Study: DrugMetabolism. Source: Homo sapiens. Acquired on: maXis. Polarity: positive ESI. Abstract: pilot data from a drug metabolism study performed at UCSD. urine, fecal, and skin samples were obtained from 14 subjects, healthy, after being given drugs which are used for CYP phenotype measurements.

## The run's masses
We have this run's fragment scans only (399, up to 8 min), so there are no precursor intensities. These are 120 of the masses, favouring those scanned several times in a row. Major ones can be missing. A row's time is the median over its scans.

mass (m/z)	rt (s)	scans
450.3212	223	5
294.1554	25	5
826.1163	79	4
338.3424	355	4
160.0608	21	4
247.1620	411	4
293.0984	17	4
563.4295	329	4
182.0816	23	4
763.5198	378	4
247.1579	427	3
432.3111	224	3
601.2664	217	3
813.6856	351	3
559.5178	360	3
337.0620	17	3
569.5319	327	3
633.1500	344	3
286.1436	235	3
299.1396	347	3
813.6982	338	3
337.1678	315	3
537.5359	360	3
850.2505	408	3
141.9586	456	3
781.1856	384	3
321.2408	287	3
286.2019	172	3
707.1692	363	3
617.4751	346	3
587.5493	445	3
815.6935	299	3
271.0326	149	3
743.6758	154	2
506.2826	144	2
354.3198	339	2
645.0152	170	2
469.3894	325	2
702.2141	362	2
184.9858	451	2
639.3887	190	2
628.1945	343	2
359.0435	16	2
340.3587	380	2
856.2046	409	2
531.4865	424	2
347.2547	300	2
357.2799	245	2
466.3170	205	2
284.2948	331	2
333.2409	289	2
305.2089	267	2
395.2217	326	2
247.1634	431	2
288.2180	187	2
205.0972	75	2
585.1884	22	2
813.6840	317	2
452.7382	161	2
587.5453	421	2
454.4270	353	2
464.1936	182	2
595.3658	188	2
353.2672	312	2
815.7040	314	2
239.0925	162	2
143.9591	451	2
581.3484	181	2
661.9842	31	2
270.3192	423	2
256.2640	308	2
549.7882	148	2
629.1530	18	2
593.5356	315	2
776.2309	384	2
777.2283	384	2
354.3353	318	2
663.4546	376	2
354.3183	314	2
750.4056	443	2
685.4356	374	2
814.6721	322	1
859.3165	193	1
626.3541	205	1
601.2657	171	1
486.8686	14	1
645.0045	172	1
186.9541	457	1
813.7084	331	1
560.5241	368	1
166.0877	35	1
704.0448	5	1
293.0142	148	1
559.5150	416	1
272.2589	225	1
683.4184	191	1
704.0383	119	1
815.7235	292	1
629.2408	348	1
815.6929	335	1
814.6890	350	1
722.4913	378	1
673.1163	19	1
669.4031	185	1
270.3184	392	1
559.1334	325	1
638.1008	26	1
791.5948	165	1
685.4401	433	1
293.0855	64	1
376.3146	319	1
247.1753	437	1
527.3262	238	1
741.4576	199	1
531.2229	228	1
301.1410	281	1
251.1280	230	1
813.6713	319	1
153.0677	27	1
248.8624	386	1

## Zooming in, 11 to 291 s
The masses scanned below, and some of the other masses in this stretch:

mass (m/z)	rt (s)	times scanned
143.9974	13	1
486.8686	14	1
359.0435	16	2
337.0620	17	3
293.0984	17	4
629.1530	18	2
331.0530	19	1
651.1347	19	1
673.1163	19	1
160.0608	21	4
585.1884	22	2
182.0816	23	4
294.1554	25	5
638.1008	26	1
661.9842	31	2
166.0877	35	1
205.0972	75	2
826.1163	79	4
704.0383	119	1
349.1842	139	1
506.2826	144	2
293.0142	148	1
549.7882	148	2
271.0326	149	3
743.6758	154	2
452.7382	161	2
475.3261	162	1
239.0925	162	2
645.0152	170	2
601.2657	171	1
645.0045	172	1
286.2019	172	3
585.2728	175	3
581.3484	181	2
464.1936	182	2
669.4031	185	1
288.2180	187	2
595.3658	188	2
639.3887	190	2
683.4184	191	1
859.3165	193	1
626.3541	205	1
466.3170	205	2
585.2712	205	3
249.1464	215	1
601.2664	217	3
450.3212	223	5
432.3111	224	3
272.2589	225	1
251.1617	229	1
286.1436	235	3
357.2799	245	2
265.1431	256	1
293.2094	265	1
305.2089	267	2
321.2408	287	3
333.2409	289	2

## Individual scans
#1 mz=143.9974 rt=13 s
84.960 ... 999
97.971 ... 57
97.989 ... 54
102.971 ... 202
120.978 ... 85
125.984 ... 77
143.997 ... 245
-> Reads as inorganic or metal-containing ion. Confidence 0.80.

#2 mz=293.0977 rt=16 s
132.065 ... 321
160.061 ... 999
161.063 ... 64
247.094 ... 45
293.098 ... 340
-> C10H16N2O8, seen as [M+H]+. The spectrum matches EDTA, O=C(O)CN(CCN(CC(=O)O)CC(=O)O)CC(=O)O (MSI level 2). (Organic acids and derivatives > Carboxylic acids and derivatives).
Peak assignments:
  132.065: C5H10NO3+
  160.061: C6H10NO4+ (*CCN(CC(=O)O)CC(=O)O)
  247.094: C9H15N2O6+
  293.098: C10H17N2O8+ (precursor)

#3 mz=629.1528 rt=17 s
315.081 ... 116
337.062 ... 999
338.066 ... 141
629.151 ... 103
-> Tentative formulas, best first: C30H29O15+ 0.21. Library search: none.

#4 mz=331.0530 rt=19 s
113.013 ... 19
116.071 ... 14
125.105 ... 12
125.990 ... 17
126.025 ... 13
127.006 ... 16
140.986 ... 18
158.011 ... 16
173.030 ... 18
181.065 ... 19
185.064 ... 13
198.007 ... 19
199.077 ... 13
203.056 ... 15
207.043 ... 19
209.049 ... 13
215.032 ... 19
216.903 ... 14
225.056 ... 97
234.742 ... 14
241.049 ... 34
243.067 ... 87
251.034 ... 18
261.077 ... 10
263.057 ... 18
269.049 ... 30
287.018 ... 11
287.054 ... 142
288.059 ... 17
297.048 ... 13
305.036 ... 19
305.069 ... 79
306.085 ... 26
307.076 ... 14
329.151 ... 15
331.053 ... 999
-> Appears at about the same time as scan 2, and together they fit one molecule, C10H16N2O8, as [M+H]+ there and [M+K]+ here. Going by this scan only: Fragments with one fitting formula: 116.071 C5H10NO2+. Formula: undetermined. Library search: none.

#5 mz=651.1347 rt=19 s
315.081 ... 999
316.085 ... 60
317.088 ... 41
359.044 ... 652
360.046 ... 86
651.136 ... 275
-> Tentative formulas, best first: C32H27O15+ 0.36. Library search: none.

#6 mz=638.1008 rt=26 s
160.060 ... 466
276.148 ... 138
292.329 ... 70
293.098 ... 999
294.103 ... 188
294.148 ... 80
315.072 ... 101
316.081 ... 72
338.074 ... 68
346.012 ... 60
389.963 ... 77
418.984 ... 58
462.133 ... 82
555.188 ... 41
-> Tentative formulas, best first: C26H24NO18+ 0.28. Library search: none.

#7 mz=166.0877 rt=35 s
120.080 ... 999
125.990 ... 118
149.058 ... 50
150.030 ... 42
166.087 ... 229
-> Likely formula C9H11NO2 ([M+H]+, ion C9H12NO2+). A better scan would help confirm this. Confidence 0.84.
Candidates for C9H11NO2 [M+H]+, with the chance of each:
  Phenylalanine, NC(Cc1ccccc1)C(=O)O: 0.33
  not listed: 0.67
Peak assignments:
  120.080: C8H10N+
  149.058: C9H9O2+
  166.087: C9H12NO2+ (precursor)

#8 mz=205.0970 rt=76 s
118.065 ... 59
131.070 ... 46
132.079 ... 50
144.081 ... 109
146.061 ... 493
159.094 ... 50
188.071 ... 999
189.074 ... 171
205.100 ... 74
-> [M+H]+ of C11H12N2O2, probably Tryptophan, NC(Cc1c[nH]c2ccccc12)C(=O)O. Confidence 0.87. Class: Indoles and derivatives. A better scan would help confirm this.
Candidates for C11H12N2O2 [M+H]+, with the chance of each:
  Tryptophan, NC(Cc1c[nH]c2ccccc12)C(=O)O: 0.87
  not listed: 0.13
Peak assignments:
  118.065: C8H8N+ (*c1c[nH]c2ccccc12)
  132.079: C9H10N+ (*Cc1c[nH]c2ccccc12)
  144.081: C10H10N+
  188.071: C11H10NO2+

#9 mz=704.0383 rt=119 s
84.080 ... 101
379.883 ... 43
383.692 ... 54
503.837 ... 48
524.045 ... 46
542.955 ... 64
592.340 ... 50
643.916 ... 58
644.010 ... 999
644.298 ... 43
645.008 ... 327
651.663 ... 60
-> Neutral losses: C2H4O2 to 644.010. Fragments with one fitting formula: 84.080 C5H10N+. Formula: undetermined. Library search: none.

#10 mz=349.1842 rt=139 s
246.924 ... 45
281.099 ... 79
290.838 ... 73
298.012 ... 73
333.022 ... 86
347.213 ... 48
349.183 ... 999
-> Ion formula probably C14H30NaO8+. Another ion of the same compound would help confirm this.

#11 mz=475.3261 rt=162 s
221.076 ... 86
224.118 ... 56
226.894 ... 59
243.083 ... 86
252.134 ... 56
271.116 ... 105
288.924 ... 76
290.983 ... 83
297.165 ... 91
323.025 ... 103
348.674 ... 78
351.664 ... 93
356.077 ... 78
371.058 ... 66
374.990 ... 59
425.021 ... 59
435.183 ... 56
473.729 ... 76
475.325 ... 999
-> Ion formula probably C24H44N4NaO4+. Another ion of the same compound would help confirm this.

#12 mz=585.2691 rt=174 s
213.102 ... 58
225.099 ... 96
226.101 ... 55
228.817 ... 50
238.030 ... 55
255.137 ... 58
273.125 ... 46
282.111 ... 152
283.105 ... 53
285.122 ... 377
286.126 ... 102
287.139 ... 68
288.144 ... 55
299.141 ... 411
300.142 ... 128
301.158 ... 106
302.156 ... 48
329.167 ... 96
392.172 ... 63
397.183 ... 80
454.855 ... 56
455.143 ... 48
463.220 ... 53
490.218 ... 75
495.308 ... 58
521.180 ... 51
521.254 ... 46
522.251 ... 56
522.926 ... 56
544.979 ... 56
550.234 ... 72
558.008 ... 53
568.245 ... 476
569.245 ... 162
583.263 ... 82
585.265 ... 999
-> Ion formula probably C33H37N4O6+. Confidence 0.55. Class: Tetrapyrroles and derivatives.
Candidates for C33H36N4O6 [M+H]+, with the chance of each:
  C=CC1=C(C)C(=O)NC1=Cc1[nH]c(Cc2[nH]c(C=C3NC(=O)C(C)=C3C=C)c(C)c2CCC(=O)O)c(CCC(=O)O)c1C: 0.05
  C=Cc1c(O)[nH]c(=Cc2[nH]c(Cc3[nH]c(C=c4[nH]c(O)c(C=C)c4=C)c(C)c3CCC(=O)O)c(CCC(=O)O)c2C)c1=C: 0.04
  C=Cc1c(Cc2[nH]c(C=c3[nH]c(O)c(CCC(=O)O)c3=C)c(C)c2C=C)[nH]c(C=c2[nH]c(O)c(CCC(=O)O)c2=C)c1C: 0.03
  not listed: 0.88
Peak assignments:
  213.102: C13H13N2O+
  226.101: C6H16N3O6+
  255.137: C17H19O2+
  273.125: C20H17O+
  282.111: C17H16NO3+
  285.122: C16H17N2O3+
  288.144: C13H22NO6+
  301.158: C22H21O+
  302.156: C14H24NO6+
  329.167: C15H25N2O6+
  392.172: C26H22N3O+
  397.183: C21H25N4O4+
  455.143: C28H23O6+
  490.218: C29H32NO6+
  521.254: C32H33N4O3+
  550.234: C33H32N3O5+
  568.245: C33H34N3O6+

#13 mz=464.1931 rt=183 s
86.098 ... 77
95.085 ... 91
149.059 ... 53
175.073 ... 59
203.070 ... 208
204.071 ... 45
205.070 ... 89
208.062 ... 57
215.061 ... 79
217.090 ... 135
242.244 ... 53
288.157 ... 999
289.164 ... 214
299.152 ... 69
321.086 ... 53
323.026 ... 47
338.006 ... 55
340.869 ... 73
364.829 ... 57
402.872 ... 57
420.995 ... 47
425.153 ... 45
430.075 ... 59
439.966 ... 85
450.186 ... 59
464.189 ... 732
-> Likely formula C23H29NO9 ([M+H]+, ion C23H30NO9+). Confidence 0.90. Class: Organooxygen compounds. A better scan would help confirm this.
Candidates for C23H29NO9 [M+H]+, with the chance of each:
  COc1cc(C=CC=CC(=O)N2CCCCC2)ccc1OC1OC(C(=O)O)C(O)C(O)C1O (in silico): 0.18
  not listed: 0.82
Peak assignments:
  95.085: C7H11+
  149.059: C9H9O2+
  175.073: C11H11O2+
  203.070: C12H11O3+
  205.070: C8H13O6+
  208.062: C10H10NO4+
  288.157: C17H22NO3+
  289.164: C14H25O6+
  464.189: C23H30NO9+ (precursor)

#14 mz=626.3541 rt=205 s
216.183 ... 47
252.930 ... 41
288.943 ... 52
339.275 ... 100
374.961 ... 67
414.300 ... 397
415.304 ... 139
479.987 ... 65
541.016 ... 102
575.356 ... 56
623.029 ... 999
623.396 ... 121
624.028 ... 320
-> Composition C32H52NO11+; not identified further. A better scan would help confirm this. Much of the strong signal is not assigned to this ion.

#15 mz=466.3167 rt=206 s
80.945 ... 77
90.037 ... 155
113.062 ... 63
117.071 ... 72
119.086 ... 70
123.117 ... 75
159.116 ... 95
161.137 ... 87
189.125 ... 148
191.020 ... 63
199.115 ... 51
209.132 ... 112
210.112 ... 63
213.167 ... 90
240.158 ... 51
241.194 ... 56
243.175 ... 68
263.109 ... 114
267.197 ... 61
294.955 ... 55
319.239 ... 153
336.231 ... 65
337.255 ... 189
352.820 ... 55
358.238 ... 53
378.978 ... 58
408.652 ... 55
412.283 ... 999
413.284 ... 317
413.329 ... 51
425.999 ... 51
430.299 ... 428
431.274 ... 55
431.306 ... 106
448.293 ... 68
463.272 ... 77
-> Tentatively glycocholic acid, CC(CCC(=O)NCC(=O)O)C1CCC2C3C(O)CC4CC(O)CCC4(C)C3CC(O)C12C or a related isomer (C26H43NO6, [M+H]+). Confidence 0.56. Class: Steroids and steroid derivatives.
Candidates for C26H43NO6 [M+H]+, with the chance of each:
  glycocholic acid, CC(CCC(=O)NCC(=O)O)C1CCC2C3C(O)CC4CC(O)CCC4(C)C3CC(O)C12C: 0.07
  CC(CCC(=O)NCC(=O)O)C1CCC2C3(O)CCC4CC(O)CCC4(C)C3CC(O)C12C: 0.06
  glycohyocholic acid, CC(CCC(=O)NCC(=O)O)C1CCC2C3C(O)C(O)C4CC(O)CCC4(C)C3CCC12C: 0.04
  CC(CCC(=O)NCC(=O)O)C1CCC2C3CC(O)C4(O)CC(O)CCC4(C)C3CCC12C: 0.03
  not listed: 0.80
Peak assignments:
  119.086: C9H11+
  123.117: C9H15+
  159.116: C12H15+
  189.125: C13H17O+
  209.132: C16H17+
  210.112: C11H16NO3+
  240.158: C13H22NO3+
  241.194: C18H25+
  243.175: C17H23O+
  267.197: C16H27O3+
  319.239: C24H31+
  336.231: C23H30NO+
  337.255: C17H37O6+
  412.283: C26H38NO3+
  431.274: C26H39O5+

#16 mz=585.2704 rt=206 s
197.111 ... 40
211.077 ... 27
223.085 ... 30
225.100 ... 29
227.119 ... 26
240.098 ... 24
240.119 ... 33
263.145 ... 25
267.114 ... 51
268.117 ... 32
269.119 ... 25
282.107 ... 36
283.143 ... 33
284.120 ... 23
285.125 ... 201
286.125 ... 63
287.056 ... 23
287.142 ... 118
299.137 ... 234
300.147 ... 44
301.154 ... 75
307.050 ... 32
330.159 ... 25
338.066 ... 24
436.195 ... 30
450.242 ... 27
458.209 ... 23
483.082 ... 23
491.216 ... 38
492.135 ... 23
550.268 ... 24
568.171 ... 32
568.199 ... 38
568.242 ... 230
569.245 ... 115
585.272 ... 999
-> Ion formula probably C33H37N4O6+. Confidence 0.84. Class: Tetrapyrroles and derivatives.
Candidates for C33H36N4O6 [M+H]+, with the chance of each:
  C=CC1=C(C)C(=O)NC1=Cc1[nH]c(Cc2[nH]c(C=C3NC(=O)C(C)=C3C=C)c(C)c2CCC(=O)O)c(CCC(=O)O)c1C: 0.09
  C=Cc1c(O)[nH]c(=Cc2[nH]c(Cc3[nH]c(C=c4[nH]c(O)c(C=C)c4=C)c(C)c3CCC(=O)O)c(CCC(=O)O)c2C)c1=C: 0.05
  C=Cc1c(Cc2[nH]c(C=c3[nH]c(O)c(CCC(=O)O)c3=C)c(C)c2C=C)[nH]c(C=c2[nH]c(O)c(CCC(=O)O)c2=C)c1C: 0.03
  not listed: 0.83
Peak assignments:
  197.111: C6H17N2O5+
  223.085: C14H11N2O+
  225.100: C14H13N2O+
  227.119: C14H15N2O+
  240.119: C7H18N3O6+
  263.145: C19H19O+
  268.117: C13H18NO5+
  282.107: C12H16N3O5+
  283.143: C17H19N2O2+
  284.120: C12H18N3O5+
  287.142: C21H19O+
  299.137: C17H19N2O3+
  300.147: C20H18N3+
  301.154: C17H21N2O3+
  330.159: C21H20N3O+
  338.066: C18H12NO6+
  450.242: C31H32NO2+
  491.216: C28H31N2O6+
  568.242: C33H34N3O6+
  585.272: C33H37N4O6+ (precursor)

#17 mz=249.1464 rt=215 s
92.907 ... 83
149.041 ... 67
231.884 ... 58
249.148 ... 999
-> Composition C13H22NaO3+; not identified further. Another ion of the same compound would help confirm this.

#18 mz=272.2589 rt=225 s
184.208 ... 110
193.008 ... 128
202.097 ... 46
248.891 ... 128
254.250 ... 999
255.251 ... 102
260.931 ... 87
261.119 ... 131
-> Ion formula probably C16H34NO2+.

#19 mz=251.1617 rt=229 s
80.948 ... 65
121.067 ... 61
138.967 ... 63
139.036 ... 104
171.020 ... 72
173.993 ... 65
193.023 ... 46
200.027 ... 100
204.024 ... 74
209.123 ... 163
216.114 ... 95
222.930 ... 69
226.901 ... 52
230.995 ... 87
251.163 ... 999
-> Ion formula probably C13H24NaO3+. A better scan would help confirm this.

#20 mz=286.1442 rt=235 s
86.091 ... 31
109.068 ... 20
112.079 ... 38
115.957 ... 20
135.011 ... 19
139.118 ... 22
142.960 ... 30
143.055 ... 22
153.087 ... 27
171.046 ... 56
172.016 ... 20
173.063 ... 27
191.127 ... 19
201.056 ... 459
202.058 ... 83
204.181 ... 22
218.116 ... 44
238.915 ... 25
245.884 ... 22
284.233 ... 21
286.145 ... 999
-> Composition C17H20NO3+; not identified further.

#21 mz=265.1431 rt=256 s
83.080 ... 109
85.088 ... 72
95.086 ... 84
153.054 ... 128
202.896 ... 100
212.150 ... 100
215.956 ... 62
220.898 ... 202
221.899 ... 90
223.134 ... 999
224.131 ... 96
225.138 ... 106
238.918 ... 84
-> Ion formula probably C15H21O4+. Confidence 0.65.
Peak assignments:
  95.086: C7H11+
  153.054: C8H9O3+
  223.134: C13H19O3+

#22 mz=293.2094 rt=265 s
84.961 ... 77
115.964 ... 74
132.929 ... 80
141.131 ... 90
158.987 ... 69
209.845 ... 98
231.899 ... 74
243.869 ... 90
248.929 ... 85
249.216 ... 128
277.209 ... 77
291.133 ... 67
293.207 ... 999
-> Composition C18H29O3+; not identified further. A better scan would help confirm this.

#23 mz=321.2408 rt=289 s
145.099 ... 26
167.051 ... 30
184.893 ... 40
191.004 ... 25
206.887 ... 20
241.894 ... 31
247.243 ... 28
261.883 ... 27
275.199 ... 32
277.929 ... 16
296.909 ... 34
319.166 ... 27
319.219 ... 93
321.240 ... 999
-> Composition C20H33O3+; not identified further. A better scan would help confirm this.

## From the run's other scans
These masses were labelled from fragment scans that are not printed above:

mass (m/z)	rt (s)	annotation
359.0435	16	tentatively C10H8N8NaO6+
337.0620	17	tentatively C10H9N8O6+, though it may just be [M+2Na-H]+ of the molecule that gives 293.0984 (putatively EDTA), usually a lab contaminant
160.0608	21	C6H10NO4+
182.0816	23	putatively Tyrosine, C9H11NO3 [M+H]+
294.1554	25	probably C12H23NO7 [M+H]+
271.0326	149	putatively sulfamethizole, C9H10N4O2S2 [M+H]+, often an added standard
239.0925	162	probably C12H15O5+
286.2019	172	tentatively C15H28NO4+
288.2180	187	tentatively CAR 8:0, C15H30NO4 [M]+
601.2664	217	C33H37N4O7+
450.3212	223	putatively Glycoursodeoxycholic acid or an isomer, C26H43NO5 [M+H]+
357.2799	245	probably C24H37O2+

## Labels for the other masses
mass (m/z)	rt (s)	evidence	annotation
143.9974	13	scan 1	probably an inorganic or metal-containing ion
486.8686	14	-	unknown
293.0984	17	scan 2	putatively EDTA, C10H16N2O8 [M+H]+, usually a lab contaminant
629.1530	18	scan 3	unknown
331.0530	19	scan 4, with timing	probably [M+K]+ of the molecule that gives 293.0984 (putatively EDTA), usually a lab contaminant
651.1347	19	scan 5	unknown
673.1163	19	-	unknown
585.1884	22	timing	probably [2M+H]+ of the molecule that gives 293.0984 (putatively EDTA), usually a lab contaminant
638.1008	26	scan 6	unknown
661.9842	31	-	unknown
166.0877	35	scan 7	probably C9H11NO2 [M+H]+
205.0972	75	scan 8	likely Tryptophan, C11H12N2O2 [M+H]+
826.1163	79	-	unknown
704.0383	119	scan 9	unknown
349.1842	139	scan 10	tentatively C14H30NaO8+
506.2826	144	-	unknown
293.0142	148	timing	probably [M+Na]+ of the molecule that gives 271.0326 (putatively sulfamethizole), often an added standard
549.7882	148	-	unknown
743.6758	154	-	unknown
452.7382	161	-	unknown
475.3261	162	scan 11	tentatively C24H44N4NaO4+
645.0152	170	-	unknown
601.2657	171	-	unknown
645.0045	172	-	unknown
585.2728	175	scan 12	tentatively C33H37N4O6+
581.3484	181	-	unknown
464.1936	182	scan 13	probably C23H29NO9 [M+H]+
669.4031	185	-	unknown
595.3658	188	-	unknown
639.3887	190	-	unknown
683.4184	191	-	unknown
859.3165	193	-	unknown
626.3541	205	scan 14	probably C32H52NO11+ (the spectrum may be mixed)
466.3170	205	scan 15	tentatively glycocholic acid or an isomer, C26H43NO6 [M+H]+
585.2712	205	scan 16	tentatively C33H37N4O6+
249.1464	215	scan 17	probably C13H22NaO3+
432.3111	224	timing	probably [M+H-H2O]+ of the molecule that gives 450.3212 (putatively Glycoursodeoxycholic acid or an isomer)
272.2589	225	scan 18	tentatively C16H34NO2+
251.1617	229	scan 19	tentatively C13H24NaO3+
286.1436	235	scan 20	probably C17H20NO3+
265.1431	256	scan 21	tentatively C15H21O4+
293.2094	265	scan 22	probably C18H29O3+
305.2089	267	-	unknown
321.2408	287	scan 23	probably C20H33O3+
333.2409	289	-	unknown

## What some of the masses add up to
- At 17 s, 3 masses probably come from one molecule, putatively EDTA (C10H16N2O8), usually a lab contaminant: 293.0984 [M+H]+, 331.0530 [M+K]+ and 585.1884 [2M+H]+.
- At 149 s, 2 masses probably come from one molecule, putatively sulfamethizole (C9H10N4O2S2), often an added standard: 271.0326 [M+H]+ and 293.0142 [M+Na]+.
- At 223 s, 2 masses probably come from one molecule, putatively Glycoursodeoxycholic acid or an isomer (C26H43NO5): 450.3212 [M+H]+ and 432.3111 [M+H-H2O]+.